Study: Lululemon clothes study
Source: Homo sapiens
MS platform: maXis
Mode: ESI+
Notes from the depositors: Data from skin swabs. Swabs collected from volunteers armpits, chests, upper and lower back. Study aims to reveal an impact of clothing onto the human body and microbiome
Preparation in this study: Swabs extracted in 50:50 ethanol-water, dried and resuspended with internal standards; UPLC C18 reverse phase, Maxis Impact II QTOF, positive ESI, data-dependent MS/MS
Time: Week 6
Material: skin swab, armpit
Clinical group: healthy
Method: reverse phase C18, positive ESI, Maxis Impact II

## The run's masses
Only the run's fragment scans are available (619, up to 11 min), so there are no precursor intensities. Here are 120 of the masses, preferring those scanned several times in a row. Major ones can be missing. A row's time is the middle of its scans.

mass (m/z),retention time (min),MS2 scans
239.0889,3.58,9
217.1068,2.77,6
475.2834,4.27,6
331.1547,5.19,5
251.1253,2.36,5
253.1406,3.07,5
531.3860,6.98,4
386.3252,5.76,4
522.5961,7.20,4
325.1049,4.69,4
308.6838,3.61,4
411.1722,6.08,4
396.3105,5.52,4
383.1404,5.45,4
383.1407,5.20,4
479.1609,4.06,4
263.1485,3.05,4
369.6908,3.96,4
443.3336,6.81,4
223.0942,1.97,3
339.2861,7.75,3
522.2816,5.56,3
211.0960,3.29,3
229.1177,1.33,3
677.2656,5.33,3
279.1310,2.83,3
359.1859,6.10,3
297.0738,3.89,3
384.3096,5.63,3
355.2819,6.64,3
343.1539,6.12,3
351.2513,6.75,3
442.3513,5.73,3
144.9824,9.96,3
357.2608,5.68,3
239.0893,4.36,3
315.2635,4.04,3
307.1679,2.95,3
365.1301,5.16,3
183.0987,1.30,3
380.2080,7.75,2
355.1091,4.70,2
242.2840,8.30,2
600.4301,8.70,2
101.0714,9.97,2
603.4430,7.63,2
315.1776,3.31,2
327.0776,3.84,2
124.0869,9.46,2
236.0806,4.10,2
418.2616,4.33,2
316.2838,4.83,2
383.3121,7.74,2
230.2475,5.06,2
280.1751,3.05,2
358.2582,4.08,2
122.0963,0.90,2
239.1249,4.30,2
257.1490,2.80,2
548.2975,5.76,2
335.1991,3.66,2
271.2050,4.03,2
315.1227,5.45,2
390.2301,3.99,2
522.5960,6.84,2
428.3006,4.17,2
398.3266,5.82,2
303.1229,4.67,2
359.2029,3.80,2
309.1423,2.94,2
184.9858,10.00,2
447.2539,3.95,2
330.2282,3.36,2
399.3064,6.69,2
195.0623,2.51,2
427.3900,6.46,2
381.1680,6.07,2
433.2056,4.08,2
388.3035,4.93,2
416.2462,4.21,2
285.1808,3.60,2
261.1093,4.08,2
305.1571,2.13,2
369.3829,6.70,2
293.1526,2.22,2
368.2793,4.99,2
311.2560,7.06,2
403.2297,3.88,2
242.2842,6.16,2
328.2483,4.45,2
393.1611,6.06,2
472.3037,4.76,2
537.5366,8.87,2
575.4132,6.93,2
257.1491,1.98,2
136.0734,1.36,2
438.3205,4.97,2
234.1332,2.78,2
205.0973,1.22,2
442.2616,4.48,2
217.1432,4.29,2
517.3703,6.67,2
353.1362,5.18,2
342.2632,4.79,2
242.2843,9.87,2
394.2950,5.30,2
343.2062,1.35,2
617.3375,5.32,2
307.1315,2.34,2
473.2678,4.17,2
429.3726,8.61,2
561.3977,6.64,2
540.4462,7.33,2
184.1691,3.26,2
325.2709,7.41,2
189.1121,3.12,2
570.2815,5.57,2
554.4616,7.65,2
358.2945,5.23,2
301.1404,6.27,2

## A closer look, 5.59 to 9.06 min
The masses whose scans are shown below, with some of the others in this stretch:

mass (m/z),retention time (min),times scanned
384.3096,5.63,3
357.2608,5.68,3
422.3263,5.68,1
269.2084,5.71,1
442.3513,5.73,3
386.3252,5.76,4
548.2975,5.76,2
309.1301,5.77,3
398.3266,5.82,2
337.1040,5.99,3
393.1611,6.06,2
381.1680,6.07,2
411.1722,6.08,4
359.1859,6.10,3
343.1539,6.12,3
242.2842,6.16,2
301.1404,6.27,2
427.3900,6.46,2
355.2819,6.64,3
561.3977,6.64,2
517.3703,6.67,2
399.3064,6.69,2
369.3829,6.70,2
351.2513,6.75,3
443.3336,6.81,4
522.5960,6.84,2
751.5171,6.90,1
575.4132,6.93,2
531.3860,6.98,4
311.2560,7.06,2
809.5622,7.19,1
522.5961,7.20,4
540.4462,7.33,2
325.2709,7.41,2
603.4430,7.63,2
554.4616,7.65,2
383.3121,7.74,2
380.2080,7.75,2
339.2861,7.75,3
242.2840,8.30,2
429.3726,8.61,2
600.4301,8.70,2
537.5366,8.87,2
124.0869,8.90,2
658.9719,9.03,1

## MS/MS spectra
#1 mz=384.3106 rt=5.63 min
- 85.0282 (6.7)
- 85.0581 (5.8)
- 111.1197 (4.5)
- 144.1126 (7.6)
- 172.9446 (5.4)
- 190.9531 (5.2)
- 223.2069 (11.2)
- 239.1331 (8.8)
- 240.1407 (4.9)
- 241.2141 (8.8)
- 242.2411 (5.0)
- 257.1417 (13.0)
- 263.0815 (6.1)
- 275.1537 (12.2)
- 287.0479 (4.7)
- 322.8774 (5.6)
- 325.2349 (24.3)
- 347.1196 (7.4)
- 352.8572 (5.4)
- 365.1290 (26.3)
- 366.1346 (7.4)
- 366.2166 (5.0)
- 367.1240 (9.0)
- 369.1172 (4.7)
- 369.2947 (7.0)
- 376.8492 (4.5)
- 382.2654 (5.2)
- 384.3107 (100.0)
Composition C22H42NO4+; not identified further. This scan alone may not settle the call.

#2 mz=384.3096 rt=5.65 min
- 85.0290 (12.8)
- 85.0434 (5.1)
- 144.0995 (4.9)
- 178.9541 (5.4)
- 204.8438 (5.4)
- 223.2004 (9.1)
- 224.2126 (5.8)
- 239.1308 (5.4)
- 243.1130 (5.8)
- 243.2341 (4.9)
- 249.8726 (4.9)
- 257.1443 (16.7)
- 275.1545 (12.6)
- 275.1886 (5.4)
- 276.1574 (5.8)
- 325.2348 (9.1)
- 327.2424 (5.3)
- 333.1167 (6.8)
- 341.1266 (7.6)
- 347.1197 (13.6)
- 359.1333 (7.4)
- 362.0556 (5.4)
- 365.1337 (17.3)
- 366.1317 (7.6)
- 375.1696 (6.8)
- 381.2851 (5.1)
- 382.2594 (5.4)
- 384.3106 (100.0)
Composition C22H42NO4+; not identified further. This scan alone may not settle the call.

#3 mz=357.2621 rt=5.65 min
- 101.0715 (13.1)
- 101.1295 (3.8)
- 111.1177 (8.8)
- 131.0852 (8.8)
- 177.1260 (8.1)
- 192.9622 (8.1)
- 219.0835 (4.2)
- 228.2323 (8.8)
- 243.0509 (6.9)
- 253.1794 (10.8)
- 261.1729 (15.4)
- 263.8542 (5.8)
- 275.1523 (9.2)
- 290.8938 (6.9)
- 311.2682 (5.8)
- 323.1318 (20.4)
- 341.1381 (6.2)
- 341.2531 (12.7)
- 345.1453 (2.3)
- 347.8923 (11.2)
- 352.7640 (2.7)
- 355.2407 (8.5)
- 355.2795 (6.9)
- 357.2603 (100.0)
Ion formula probably C20H37O5+. This scan alone may not settle the call.

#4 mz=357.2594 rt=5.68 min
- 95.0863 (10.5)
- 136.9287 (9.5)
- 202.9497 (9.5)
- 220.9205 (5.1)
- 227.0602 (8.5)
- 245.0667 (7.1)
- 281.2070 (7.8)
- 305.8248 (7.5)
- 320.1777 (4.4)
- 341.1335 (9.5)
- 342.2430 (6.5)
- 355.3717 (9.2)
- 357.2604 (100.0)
Ion formula probably C20H37O5+. This scan alone may not settle the call.

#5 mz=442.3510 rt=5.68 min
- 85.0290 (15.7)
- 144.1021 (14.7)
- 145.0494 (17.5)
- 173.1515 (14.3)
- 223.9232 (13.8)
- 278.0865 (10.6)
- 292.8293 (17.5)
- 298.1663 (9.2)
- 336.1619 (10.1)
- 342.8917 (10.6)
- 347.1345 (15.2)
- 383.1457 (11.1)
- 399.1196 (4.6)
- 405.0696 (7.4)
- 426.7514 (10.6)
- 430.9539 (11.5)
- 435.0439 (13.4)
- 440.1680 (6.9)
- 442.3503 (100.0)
Fragments are those of a acylcarnitine. Mass fits CAR 18:1;O, C25H47NO5, as [M+H]+.
Peak formulas, by exact mass:
  85.0290 C4H5O2+
  144.1021 C7H14NO2+
  145.0494 C6H9O4+
  442.3503 precursor

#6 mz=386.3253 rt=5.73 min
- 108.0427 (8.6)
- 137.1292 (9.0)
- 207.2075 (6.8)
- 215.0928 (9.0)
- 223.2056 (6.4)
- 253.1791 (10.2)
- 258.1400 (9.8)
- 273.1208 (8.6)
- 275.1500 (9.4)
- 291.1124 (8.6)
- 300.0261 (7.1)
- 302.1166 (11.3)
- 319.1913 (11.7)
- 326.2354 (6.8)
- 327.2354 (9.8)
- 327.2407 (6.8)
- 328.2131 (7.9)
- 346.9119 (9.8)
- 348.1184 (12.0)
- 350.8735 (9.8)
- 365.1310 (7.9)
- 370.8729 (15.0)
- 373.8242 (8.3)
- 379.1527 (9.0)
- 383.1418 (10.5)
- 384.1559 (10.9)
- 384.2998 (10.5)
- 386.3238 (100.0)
Ion formula probably C22H44NO4+. This scan alone may not settle the call.

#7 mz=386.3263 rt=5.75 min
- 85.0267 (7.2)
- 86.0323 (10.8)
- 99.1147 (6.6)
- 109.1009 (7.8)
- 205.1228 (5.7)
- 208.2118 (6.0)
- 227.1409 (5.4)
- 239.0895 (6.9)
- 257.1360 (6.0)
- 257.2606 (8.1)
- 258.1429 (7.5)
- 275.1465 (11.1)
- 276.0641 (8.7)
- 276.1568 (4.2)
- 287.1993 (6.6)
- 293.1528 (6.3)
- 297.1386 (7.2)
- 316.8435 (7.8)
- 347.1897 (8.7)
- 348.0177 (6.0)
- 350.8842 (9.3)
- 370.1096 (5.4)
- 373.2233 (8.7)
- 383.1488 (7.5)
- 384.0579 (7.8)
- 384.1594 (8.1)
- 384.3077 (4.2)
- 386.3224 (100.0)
Ion formula probably C22H44NO4+. This scan alone may not settle the call.

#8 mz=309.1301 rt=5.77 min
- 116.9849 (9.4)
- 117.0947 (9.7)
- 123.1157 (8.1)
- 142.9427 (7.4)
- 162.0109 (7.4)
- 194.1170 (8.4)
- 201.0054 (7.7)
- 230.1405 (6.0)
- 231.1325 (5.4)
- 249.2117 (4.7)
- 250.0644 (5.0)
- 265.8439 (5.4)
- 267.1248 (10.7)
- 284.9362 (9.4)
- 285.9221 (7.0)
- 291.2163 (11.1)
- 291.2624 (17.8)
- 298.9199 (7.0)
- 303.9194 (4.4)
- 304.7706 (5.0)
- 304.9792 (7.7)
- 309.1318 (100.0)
Composition C14H22NaO6+; not identified further. This ion alone may not settle the call.

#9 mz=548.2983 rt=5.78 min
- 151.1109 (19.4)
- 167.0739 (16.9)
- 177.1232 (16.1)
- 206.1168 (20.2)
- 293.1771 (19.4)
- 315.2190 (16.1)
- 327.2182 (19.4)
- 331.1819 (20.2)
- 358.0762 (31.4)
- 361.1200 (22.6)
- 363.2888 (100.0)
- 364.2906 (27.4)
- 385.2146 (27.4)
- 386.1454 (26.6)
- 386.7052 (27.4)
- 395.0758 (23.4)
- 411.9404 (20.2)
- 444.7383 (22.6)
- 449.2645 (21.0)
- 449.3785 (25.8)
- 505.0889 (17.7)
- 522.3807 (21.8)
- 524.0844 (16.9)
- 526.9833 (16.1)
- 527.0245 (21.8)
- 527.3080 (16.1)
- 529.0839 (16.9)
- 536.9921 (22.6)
Ion formula probably C26H47NO9P+. This scan alone may not settle the call. Some main peaks are unassigned, so the spectrum may be mixed.

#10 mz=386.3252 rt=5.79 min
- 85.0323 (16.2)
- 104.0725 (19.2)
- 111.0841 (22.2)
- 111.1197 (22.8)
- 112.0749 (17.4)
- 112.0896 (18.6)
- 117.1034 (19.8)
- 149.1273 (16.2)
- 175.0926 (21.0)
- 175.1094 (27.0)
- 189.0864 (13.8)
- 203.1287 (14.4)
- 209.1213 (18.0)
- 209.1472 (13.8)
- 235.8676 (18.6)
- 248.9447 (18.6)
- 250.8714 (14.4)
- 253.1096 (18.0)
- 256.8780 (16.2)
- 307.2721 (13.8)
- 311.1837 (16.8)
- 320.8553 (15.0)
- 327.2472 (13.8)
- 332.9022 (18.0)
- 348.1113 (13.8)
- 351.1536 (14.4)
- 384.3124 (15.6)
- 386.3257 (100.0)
Ion formula probably C22H44NO4+. This scan alone may not settle the call. Some main peaks are unassigned, so the spectrum may be mixed.

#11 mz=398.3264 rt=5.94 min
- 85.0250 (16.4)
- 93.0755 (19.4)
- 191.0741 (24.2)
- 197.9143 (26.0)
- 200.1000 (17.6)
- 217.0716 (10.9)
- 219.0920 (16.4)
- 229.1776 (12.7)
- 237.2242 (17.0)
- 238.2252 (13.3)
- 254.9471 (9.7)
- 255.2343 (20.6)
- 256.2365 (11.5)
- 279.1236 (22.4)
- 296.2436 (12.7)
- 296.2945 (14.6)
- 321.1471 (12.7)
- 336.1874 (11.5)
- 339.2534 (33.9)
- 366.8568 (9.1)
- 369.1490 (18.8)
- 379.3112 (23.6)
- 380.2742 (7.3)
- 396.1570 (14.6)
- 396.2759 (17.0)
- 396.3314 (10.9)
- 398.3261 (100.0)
Ion formula probably C23H44NO4+.

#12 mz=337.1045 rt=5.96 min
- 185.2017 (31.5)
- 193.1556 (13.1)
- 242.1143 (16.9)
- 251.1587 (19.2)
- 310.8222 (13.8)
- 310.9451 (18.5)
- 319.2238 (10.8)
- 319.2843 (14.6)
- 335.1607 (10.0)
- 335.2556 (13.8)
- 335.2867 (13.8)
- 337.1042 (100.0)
Ion formula probably C18H18NaO5+. This ion alone may not settle the call.

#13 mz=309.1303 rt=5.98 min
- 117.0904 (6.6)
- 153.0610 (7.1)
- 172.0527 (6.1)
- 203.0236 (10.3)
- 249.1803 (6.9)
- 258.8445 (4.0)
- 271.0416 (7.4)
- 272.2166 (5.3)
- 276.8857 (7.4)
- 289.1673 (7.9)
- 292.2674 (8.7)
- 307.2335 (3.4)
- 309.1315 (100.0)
Composition C14H22NaO6+; not identified further. This ion alone may not settle the call.

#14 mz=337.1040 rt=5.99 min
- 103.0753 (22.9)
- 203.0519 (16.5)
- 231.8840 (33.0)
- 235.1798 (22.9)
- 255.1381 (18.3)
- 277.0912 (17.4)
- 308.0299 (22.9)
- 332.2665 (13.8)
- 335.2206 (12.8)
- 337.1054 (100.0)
Ion formula probably C18H18NaO5+. This ion alone may not settle the call.

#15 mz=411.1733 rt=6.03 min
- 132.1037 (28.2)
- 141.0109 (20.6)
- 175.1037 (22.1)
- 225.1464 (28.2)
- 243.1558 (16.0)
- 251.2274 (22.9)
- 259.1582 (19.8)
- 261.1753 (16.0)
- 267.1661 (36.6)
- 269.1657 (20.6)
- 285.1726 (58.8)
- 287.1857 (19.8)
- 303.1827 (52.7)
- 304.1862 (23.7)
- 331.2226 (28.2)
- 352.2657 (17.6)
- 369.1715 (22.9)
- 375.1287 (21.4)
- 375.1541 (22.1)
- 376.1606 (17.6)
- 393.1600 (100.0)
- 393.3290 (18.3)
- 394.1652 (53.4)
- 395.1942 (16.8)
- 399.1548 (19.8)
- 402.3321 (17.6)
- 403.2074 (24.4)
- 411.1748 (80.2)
Neutral losses: H2O to 393.1600, 2 H2O to 375.1541. Small ions: 132.1037 C6H14NO2+.

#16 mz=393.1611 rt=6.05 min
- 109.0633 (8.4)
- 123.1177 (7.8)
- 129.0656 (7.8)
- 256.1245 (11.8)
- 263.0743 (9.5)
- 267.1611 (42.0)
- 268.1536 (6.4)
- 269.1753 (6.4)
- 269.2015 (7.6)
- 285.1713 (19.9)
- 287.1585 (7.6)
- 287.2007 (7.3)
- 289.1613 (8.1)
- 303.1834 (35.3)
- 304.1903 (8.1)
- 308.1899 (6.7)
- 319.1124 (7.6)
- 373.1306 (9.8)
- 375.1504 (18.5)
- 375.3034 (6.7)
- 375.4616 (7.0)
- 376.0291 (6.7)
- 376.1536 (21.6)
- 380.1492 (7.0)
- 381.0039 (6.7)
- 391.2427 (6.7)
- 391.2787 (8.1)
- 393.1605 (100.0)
Neutral losses: H2O to 375.1504. Small ions: 123.1177 C9H15+.

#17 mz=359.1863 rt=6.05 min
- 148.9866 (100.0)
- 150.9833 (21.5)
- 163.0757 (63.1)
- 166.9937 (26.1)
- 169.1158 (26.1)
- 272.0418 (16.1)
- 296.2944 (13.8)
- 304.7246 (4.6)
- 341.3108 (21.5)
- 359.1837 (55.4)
Ion formula probably C16H32NaO5S+. This ion alone may not settle the call.
Peak formulas, by exact mass:
  148.9866 C2H6NaO4S+
  163.0757 C10H11O2+
  359.1837 precursor

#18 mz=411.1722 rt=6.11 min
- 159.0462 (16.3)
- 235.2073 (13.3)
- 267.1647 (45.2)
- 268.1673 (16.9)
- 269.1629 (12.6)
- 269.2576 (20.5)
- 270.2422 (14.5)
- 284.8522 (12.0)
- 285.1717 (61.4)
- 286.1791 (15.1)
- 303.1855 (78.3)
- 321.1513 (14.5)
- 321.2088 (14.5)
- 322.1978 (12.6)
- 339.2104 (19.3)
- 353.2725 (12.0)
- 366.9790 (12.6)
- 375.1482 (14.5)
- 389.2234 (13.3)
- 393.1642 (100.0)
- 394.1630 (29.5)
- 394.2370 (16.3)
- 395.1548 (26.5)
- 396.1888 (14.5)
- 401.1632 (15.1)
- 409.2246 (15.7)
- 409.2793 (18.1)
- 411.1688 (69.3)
Neutral losses: H2O to 393.1642. Formula candidates: C23H27N2O3S+ 0.25.

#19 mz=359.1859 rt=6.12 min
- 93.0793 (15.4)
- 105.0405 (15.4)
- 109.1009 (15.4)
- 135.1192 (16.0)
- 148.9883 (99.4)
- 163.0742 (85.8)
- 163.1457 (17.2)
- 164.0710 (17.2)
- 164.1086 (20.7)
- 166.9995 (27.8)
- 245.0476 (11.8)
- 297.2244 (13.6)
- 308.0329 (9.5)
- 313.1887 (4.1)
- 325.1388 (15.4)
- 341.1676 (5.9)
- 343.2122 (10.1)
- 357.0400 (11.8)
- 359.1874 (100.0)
Ion formula probably C16H32NaO5S+. This ion alone may not settle the call.
Peak formulas, by exact mass:
  109.1009 C8H13+
  148.9883 C2H6NaO4S+
  245.0476 C8H14NaO5S+ (C8H18 lost)
  359.1874 precursor

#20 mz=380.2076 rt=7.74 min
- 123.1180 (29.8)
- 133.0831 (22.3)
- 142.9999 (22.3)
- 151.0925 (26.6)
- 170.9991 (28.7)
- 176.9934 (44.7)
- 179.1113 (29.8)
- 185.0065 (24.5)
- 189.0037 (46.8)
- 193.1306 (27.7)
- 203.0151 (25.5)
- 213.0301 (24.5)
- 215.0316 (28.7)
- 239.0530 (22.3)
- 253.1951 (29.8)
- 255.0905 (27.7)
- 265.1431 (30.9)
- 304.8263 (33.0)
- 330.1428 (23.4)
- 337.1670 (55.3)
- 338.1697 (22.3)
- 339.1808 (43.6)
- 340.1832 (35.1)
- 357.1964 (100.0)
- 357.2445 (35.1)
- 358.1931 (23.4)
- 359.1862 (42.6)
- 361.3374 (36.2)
Small ions: 123.1180 C9H15+.

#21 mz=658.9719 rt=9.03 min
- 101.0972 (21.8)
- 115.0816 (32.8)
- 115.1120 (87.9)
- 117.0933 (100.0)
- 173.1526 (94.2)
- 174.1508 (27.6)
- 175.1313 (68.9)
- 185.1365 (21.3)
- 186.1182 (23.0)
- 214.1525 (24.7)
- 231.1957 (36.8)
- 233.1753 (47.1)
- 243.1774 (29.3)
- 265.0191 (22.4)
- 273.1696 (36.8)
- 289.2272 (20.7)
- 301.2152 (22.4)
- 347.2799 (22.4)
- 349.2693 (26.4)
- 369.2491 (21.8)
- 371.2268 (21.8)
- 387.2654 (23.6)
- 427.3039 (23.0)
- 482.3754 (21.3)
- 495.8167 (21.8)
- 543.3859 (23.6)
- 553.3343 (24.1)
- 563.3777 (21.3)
Small ions: 174.1508 C9H20NO2+.

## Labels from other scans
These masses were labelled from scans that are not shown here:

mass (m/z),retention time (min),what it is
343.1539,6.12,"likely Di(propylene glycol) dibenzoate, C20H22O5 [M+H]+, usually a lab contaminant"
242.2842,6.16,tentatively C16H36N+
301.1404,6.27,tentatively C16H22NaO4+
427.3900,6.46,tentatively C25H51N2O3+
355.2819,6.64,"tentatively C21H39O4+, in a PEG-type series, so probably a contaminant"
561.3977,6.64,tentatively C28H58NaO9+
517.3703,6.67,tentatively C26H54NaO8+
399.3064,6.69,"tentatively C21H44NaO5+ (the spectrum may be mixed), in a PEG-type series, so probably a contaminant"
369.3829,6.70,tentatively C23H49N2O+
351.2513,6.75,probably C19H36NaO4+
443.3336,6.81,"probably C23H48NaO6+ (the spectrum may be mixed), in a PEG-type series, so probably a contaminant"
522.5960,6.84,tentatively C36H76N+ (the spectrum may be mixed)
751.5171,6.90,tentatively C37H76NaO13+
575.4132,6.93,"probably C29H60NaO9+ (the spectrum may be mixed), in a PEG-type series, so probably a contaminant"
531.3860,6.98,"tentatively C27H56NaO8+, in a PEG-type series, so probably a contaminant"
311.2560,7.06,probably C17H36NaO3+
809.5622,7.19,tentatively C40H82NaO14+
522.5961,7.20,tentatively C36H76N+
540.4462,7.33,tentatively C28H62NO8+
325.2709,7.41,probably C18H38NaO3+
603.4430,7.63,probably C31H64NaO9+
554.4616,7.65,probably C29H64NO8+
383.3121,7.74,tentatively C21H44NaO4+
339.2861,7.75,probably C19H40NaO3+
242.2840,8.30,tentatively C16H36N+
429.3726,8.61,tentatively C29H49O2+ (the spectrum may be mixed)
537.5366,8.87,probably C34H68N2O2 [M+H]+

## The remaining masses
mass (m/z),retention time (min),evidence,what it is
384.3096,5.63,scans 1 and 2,probably C22H42NO4+
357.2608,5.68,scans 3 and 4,tentatively C20H37O5+
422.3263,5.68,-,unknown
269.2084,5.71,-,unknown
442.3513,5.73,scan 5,"CAR 18:1;O, C25H47NO5 [M+H]+"
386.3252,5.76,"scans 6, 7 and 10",tentatively C22H44NO4+
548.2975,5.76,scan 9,tentatively C26H47NO9P+ (the spectrum may be mixed)
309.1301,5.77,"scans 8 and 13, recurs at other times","probably C14H22NaO6+ (perhaps background, or a peak's tail)"
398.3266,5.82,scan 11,tentatively C23H44NO4+
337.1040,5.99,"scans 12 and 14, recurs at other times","tentatively C18H18NaO5+ (perhaps background, or a peak's tail)"
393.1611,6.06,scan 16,unknown
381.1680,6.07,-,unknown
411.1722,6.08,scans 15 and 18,unknown
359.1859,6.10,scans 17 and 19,tentatively C16H32NaO5S+
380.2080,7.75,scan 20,unknown
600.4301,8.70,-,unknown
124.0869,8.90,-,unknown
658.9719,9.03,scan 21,unknown